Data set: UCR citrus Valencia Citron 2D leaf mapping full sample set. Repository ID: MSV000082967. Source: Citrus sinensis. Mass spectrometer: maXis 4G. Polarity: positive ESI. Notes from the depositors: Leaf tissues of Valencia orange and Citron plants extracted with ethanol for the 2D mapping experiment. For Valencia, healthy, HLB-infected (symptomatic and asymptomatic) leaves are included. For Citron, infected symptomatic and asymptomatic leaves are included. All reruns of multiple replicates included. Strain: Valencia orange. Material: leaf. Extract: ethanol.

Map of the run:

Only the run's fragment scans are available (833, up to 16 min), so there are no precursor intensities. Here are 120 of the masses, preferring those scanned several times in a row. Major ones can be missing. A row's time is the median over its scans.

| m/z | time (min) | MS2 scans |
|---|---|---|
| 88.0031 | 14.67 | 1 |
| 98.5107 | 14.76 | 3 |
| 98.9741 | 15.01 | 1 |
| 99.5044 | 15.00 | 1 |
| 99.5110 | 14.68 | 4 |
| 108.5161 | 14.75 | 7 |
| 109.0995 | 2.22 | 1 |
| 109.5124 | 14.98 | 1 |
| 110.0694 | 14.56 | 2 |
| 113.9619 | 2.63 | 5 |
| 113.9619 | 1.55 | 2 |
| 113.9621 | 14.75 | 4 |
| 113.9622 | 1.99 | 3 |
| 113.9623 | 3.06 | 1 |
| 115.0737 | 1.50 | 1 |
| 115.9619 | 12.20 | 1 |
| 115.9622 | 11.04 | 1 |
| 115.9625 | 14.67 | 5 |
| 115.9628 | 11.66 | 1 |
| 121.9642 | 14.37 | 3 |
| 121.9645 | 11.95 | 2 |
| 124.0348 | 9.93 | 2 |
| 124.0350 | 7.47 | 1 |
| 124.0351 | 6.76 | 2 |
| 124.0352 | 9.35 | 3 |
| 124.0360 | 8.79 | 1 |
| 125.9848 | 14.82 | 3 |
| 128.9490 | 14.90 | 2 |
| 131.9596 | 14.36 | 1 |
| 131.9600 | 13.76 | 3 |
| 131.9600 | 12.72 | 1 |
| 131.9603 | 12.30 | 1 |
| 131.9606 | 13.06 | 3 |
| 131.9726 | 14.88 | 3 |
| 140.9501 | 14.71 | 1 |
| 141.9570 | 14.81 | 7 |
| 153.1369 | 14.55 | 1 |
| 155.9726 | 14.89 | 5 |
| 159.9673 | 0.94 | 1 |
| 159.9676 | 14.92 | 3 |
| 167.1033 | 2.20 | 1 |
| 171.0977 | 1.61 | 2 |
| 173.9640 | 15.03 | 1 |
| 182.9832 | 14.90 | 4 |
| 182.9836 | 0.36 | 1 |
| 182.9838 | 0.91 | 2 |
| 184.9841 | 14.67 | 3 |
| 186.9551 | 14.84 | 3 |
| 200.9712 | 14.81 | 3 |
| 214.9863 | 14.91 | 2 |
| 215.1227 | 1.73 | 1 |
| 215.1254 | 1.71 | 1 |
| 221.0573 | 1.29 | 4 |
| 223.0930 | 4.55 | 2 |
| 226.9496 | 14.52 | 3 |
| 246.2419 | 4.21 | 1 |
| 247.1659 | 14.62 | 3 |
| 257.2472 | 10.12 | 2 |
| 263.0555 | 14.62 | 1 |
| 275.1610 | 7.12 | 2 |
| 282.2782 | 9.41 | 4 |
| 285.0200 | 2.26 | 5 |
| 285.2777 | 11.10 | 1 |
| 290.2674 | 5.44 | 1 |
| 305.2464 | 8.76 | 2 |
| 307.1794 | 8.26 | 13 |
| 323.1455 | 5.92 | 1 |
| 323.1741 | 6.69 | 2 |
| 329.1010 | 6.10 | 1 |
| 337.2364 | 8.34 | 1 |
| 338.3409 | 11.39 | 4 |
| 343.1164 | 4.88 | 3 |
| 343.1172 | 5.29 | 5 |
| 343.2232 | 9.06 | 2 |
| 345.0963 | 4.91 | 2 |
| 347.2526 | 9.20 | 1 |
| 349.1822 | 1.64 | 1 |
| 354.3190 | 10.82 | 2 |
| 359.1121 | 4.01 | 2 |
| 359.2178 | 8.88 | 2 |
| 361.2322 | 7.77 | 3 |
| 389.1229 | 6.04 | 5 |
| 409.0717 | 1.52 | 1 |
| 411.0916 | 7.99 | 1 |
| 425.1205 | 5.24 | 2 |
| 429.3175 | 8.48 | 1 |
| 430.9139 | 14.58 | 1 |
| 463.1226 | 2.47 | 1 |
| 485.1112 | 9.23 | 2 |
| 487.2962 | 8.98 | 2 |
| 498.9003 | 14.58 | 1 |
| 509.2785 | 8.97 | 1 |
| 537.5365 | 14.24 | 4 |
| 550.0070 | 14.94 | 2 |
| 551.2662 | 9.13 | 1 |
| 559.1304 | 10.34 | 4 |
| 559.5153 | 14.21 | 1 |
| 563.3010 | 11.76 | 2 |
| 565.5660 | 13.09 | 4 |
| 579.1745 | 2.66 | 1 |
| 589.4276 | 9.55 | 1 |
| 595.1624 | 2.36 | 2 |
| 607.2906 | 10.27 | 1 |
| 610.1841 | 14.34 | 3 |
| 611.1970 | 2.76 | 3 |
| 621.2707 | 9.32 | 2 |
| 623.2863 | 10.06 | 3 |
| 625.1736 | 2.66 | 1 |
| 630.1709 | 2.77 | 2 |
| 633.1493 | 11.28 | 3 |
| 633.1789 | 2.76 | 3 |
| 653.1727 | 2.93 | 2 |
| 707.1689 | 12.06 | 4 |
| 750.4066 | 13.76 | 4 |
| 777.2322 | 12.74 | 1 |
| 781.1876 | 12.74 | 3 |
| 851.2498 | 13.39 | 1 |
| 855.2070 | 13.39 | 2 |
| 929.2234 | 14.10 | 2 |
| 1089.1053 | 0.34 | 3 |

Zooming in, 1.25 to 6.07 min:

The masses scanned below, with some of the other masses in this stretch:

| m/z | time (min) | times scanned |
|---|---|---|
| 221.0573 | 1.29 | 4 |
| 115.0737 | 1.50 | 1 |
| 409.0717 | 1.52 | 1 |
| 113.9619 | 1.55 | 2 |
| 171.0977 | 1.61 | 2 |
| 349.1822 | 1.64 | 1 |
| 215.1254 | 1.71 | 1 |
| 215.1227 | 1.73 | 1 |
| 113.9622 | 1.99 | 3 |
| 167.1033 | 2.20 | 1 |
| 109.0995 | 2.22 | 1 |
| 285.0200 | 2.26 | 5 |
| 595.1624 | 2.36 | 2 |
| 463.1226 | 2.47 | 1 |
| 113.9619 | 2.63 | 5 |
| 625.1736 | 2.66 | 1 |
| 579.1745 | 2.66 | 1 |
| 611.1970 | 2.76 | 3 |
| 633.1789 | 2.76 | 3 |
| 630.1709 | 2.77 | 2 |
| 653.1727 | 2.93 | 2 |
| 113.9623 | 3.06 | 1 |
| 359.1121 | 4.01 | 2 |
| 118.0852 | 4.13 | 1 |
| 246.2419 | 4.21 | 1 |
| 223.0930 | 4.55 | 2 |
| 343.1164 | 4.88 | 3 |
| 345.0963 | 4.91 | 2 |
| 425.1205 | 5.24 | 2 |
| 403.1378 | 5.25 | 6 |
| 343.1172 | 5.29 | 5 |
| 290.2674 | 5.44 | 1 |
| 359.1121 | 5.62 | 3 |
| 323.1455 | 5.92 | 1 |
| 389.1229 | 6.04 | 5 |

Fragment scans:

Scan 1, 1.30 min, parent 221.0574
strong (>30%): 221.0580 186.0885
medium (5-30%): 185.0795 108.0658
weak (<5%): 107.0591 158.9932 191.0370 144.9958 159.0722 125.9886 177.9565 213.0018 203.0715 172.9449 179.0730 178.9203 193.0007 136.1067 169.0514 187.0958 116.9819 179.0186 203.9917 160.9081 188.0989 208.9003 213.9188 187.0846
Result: Composition C10H10ClN4+; not identified further. This scan alone may not settle the call.

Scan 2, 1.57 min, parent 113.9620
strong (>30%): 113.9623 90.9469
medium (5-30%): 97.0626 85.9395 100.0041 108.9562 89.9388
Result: Likely inorganic or metal-containing ion. This scan alone may not settle the call.

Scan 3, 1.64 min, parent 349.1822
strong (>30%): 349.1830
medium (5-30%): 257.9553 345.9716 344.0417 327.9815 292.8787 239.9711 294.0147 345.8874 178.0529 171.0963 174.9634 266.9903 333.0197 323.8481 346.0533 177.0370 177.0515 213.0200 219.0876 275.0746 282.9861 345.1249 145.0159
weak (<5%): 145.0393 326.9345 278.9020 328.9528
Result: Best ion formula, uncertain: C14H30NaO8+. Another ion of the same compound would help confirm this.

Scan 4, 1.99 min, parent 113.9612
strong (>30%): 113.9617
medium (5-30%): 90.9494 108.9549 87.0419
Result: Likely inorganic or metal-containing ion.

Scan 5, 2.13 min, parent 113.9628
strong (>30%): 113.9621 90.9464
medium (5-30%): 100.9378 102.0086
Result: Likely iron adduct ion: FeC2H4NO+. This scan alone may not settle the call.

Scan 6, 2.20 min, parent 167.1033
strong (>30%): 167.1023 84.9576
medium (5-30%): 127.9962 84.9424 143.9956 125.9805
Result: Best ion formula, uncertain: C6H11N6+. This scan alone may not settle the call.

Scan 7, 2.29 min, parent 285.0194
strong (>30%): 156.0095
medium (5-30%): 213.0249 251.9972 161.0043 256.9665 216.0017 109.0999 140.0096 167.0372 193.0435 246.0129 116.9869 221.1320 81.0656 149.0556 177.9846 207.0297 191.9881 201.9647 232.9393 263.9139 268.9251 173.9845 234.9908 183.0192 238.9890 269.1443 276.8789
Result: [M+H]+ of C10H9ClN4O2S; best candidate, uncertain: Sulfachloropyridazine, Nc1ccc(S(=O)(=O)Nc2ccc(Cl)nn2)cc1. Class: Benzene and substituted derivatives.
Assigned peaks: 191.9881 C6H7ClNO2S+ (loss of C4H3N3) | 193.0435 C9H9N2OS+ (loss of CHClN2O) | 207.0297 C10H8ClN2O+ (loss of H2N2OS) | 213.0249 C9H10ClN2S+ (loss of CN2O2)
Possible structures for C10H9ClN4O2S [M+H]+ (probability): Sulfachloropyridazine, Nc1ccc(S(=O)(=O)Nc2ccc(Cl)nn2)cc1: 56% | Sulfaclozine, Nc1ccc(S(=O)(=O)Nc2cncc(Cl)n2)cc1: 20% | none of these: 24%

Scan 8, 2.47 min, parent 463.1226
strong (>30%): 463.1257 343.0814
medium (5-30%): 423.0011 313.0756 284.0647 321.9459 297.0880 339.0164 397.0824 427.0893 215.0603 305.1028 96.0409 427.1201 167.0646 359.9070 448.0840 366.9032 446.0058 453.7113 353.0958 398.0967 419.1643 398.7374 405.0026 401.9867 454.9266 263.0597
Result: Best ion formula, uncertain: C22H23O11+.

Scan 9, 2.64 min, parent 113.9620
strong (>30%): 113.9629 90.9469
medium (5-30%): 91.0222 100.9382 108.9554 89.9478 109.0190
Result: Likely inorganic or metal-containing ion. This scan alone may not settle the call.

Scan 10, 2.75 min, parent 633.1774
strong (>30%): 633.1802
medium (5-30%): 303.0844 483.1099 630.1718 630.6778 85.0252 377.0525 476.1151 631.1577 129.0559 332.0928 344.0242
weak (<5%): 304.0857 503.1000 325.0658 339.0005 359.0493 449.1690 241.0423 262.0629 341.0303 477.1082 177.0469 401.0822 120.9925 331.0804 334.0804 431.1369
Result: Best ion formula, uncertain: C28H34NaO15+.
Assigned peaks: 85.0252 C2H6NaO2+ | 633.1802 C28H34NaO15+ (precursor)

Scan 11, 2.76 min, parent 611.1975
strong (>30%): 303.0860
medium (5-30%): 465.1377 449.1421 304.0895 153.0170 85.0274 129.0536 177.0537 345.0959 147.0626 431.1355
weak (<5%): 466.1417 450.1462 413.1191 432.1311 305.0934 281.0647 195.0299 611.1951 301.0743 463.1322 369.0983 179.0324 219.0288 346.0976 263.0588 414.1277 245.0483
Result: [M+H]+, C28H34O15, COc1ccc(C2CC(=O)c3c(O)cc(OC4OC(COC5OC(C)C(O)C(O)C5O)C(O)C(O)C4O)cc3O2)cc1O, Hesperidin [level 2] The isomer Neohesperidin (COc1ccc(C2CC(=O)c3c(O)cc(OC4OC(CO)C(O)C(O)C4OC4OC(C)C(O)C(O)C4O)cc3O2)cc1O) fits about as well. (Phenylpropanoids and polyketides > Flavonoids).
Assigned peaks: 85.0274 C4H5O2+ | 129.0536 C6H9O3+ | 153.0170 C7H5O4+ | 177.0537 C10H9O3+ | 179.0324 C9H7O4+ | 195.0299 C9H7O5+ | 219.0288 C11H7O5+ | 245.0483 C6H13O10+ | 263.0588 C6H15O11+ | 303.0860 C16H15O6+ | 345.0959 C18H17O7+ | 369.0983 C20H17O7+ | 413.1191 C22H21O8+ (loss of C6H14O7) | 449.1421 C22H25O10+ (loss of C6H10O5) | 465.1377 C22H25O11+ (loss of C6H10O4) | 611.1951 C28H35O15+ (precursor)

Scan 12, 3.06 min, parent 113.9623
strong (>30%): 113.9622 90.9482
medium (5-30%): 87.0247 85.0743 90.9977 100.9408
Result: Likely iron adduct ion: FeC2H4NO+. This scan alone may not settle the call.

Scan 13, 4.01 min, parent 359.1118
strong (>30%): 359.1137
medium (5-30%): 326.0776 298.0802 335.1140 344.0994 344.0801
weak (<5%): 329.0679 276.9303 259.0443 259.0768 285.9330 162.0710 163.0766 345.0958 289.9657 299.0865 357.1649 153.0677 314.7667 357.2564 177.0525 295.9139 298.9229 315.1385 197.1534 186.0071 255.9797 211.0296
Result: Ion C19H19O7+, likely [M+H]+ of C19H18O7; structure open.

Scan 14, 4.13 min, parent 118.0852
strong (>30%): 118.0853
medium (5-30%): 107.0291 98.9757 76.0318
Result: Best ion formula, uncertain: C5H12NO2+. This scan alone may not settle the call.

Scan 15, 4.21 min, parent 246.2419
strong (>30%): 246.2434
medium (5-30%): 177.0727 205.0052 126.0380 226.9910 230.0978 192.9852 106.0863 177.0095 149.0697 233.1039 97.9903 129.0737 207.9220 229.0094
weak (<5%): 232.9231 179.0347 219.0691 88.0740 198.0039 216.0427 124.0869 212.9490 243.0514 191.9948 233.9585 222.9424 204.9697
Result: Best ion formula, uncertain: C14H32NO2+.

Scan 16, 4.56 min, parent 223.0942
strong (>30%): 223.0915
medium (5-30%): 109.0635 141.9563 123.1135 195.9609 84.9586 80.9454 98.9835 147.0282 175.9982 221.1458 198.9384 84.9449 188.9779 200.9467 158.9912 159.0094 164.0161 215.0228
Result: Composition C10H16NaO4+; not identified further. Another ion of the same compound would help confirm this.

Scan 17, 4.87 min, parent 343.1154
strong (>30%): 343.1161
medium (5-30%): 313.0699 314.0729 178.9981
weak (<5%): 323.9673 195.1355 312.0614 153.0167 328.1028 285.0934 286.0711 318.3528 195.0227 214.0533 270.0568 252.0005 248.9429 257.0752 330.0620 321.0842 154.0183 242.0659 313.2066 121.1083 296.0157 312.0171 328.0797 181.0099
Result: Best ion formula, uncertain: C17H20NaO6+.

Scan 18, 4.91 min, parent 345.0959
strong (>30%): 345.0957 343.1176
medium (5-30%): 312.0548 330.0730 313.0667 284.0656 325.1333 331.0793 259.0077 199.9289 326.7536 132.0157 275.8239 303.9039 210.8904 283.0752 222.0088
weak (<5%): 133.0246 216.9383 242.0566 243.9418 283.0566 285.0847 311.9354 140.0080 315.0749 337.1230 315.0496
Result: Ion C18H17O7+, likely [M+H]+ of C18H16O7; structure open.

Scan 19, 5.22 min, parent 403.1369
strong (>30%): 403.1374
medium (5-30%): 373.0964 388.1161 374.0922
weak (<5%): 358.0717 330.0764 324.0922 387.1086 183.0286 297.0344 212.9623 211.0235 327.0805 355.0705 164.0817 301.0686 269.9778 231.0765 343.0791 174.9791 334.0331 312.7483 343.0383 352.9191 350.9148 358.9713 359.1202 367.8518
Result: Composition C21H23O8+; not identified further.

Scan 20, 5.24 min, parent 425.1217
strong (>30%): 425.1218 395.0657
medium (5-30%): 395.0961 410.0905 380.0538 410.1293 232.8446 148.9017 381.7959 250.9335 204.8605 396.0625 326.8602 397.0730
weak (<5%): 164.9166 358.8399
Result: Ion C21H22NaO8+, likely [M+Na]+ of C21H22O8; structure open.

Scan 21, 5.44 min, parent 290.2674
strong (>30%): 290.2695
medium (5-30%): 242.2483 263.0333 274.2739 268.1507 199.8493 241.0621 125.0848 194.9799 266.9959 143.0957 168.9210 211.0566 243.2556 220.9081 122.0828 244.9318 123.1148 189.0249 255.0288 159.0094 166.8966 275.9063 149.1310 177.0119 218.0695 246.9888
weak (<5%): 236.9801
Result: Best ion formula, uncertain: C16H36NO3+. This scan alone may not settle the call.

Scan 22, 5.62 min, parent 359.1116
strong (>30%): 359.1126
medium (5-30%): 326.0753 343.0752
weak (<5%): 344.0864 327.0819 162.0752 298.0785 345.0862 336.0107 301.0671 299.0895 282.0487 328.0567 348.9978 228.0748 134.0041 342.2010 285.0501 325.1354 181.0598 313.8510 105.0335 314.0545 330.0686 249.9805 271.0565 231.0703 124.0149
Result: Ion C19H19O7+, likely [M+H]+ of C19H18O7; structure open.

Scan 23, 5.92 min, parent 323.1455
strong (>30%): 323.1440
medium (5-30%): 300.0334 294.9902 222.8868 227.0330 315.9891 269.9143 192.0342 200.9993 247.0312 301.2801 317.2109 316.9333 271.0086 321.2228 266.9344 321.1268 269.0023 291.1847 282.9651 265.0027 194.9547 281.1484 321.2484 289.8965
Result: Best ion formula, uncertain: C15H24NaO6+. Another ion of the same compound would help confirm this.

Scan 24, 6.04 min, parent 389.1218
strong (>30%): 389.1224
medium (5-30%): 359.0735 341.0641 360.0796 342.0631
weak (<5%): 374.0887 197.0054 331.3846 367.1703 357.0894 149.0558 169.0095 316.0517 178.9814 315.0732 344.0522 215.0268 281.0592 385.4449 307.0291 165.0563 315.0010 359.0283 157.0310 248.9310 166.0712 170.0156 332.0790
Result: Ion C20H21O8+, likely [M+H]+ of C20H20O8; structure open. Class: Flavonoids.
Assigned peaks: 178.9814 C4H3O8+ | 341.0641 C18H13O7+ | 359.0735 C18H15O8+ (loss of C2H6) | 389.1224 C20H21O8+ (precursor)
Possible structures for C20H20O8 [M+H]+ (probability): 4'-hydroxy-3',5,6,7,8-pentamethoxyflavone, COc1cc(-c2cc(=O)c3c(OC)c(OC)c(OC)c(OC)c3o2)ccc1O: 4% | UNII-8YB4C23QVN, COc1ccc(-c2cc(=O)c3c(OC)c(OC)c(O)c(OC)c3o2)cc1OC: 4% | 5-Demethylnobiletin, COc1ccc(-c2cc(=O)c3c(O)c(OC)c(OC)c(OC)c3o2)cc1OC: 3% | none of these: 89%

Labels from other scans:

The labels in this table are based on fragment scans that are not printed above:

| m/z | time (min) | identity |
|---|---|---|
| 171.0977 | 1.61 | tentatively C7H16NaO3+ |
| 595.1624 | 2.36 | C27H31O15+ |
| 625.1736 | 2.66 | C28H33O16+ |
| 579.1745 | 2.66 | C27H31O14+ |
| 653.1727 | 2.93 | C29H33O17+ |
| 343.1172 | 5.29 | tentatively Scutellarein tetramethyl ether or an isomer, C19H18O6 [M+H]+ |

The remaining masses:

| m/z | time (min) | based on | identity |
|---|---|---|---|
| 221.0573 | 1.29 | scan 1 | probably C10H10ClN4+ |
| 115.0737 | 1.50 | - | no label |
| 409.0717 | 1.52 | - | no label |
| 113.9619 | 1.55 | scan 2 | probably an inorganic or metal-containing ion |
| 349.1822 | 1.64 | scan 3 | tentatively C14H30NaO8+ |
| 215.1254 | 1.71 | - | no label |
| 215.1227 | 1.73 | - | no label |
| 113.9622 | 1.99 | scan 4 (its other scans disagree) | probably an inorganic or metal-containing ion |
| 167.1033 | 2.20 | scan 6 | tentatively C6H11N6+ |
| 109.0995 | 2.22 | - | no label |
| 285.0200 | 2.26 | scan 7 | tentatively Sulfachloropyridazine, C10H9ClN4O2S [M+H]+, often an added standard |
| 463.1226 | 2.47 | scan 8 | tentatively C22H23O11+ |
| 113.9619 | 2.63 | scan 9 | probably an inorganic or metal-containing ion |
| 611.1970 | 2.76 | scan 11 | putatively Hesperidin or an isomer, C28H34O15 [M+H]+ |
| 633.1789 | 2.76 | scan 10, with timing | probably [M+Na]+ of the molecule that gives 611.1970 (putatively Hesperidin or an isomer) |
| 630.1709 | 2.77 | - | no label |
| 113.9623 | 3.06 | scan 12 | probably an iron adduct ion |
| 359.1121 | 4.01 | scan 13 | probably C19H18O7 [M+H]+ |
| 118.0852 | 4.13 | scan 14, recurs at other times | tentatively C5H12NO2+ (perhaps background, or a peak's tail) |
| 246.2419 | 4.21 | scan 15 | tentatively C14H32NO2+ |
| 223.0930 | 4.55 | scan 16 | probably C10H16NaO4+ |
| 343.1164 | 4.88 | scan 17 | tentatively C17H20NaO6+ |
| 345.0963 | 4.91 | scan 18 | probably C18H16O7 [M+H]+ |
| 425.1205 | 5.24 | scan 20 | probably C21H22O8 [M+Na]+ |
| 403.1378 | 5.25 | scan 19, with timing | probably [M+H]+ of the molecule that gives 425.1205 (C21H22O8) |
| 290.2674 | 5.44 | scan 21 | tentatively C16H36NO3+ |
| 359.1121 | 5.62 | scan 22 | probably C19H18O7 [M+H]+ |
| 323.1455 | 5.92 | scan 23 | tentatively C15H24NaO6+ |
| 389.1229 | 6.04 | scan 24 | probably C20H20O8 [M+H]+ |

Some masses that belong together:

- At 2.76 min, 2 masses probably come from one molecule, putatively Hesperidin or an isomer (C28H34O15): 611.1970 [M+H]+ and 633.1789 [M+Na]+.
- At 5.24 min, 2 masses probably come from one molecule, C21H22O8: 425.1205 [M+Na]+ and 403.1378 [M+H]+.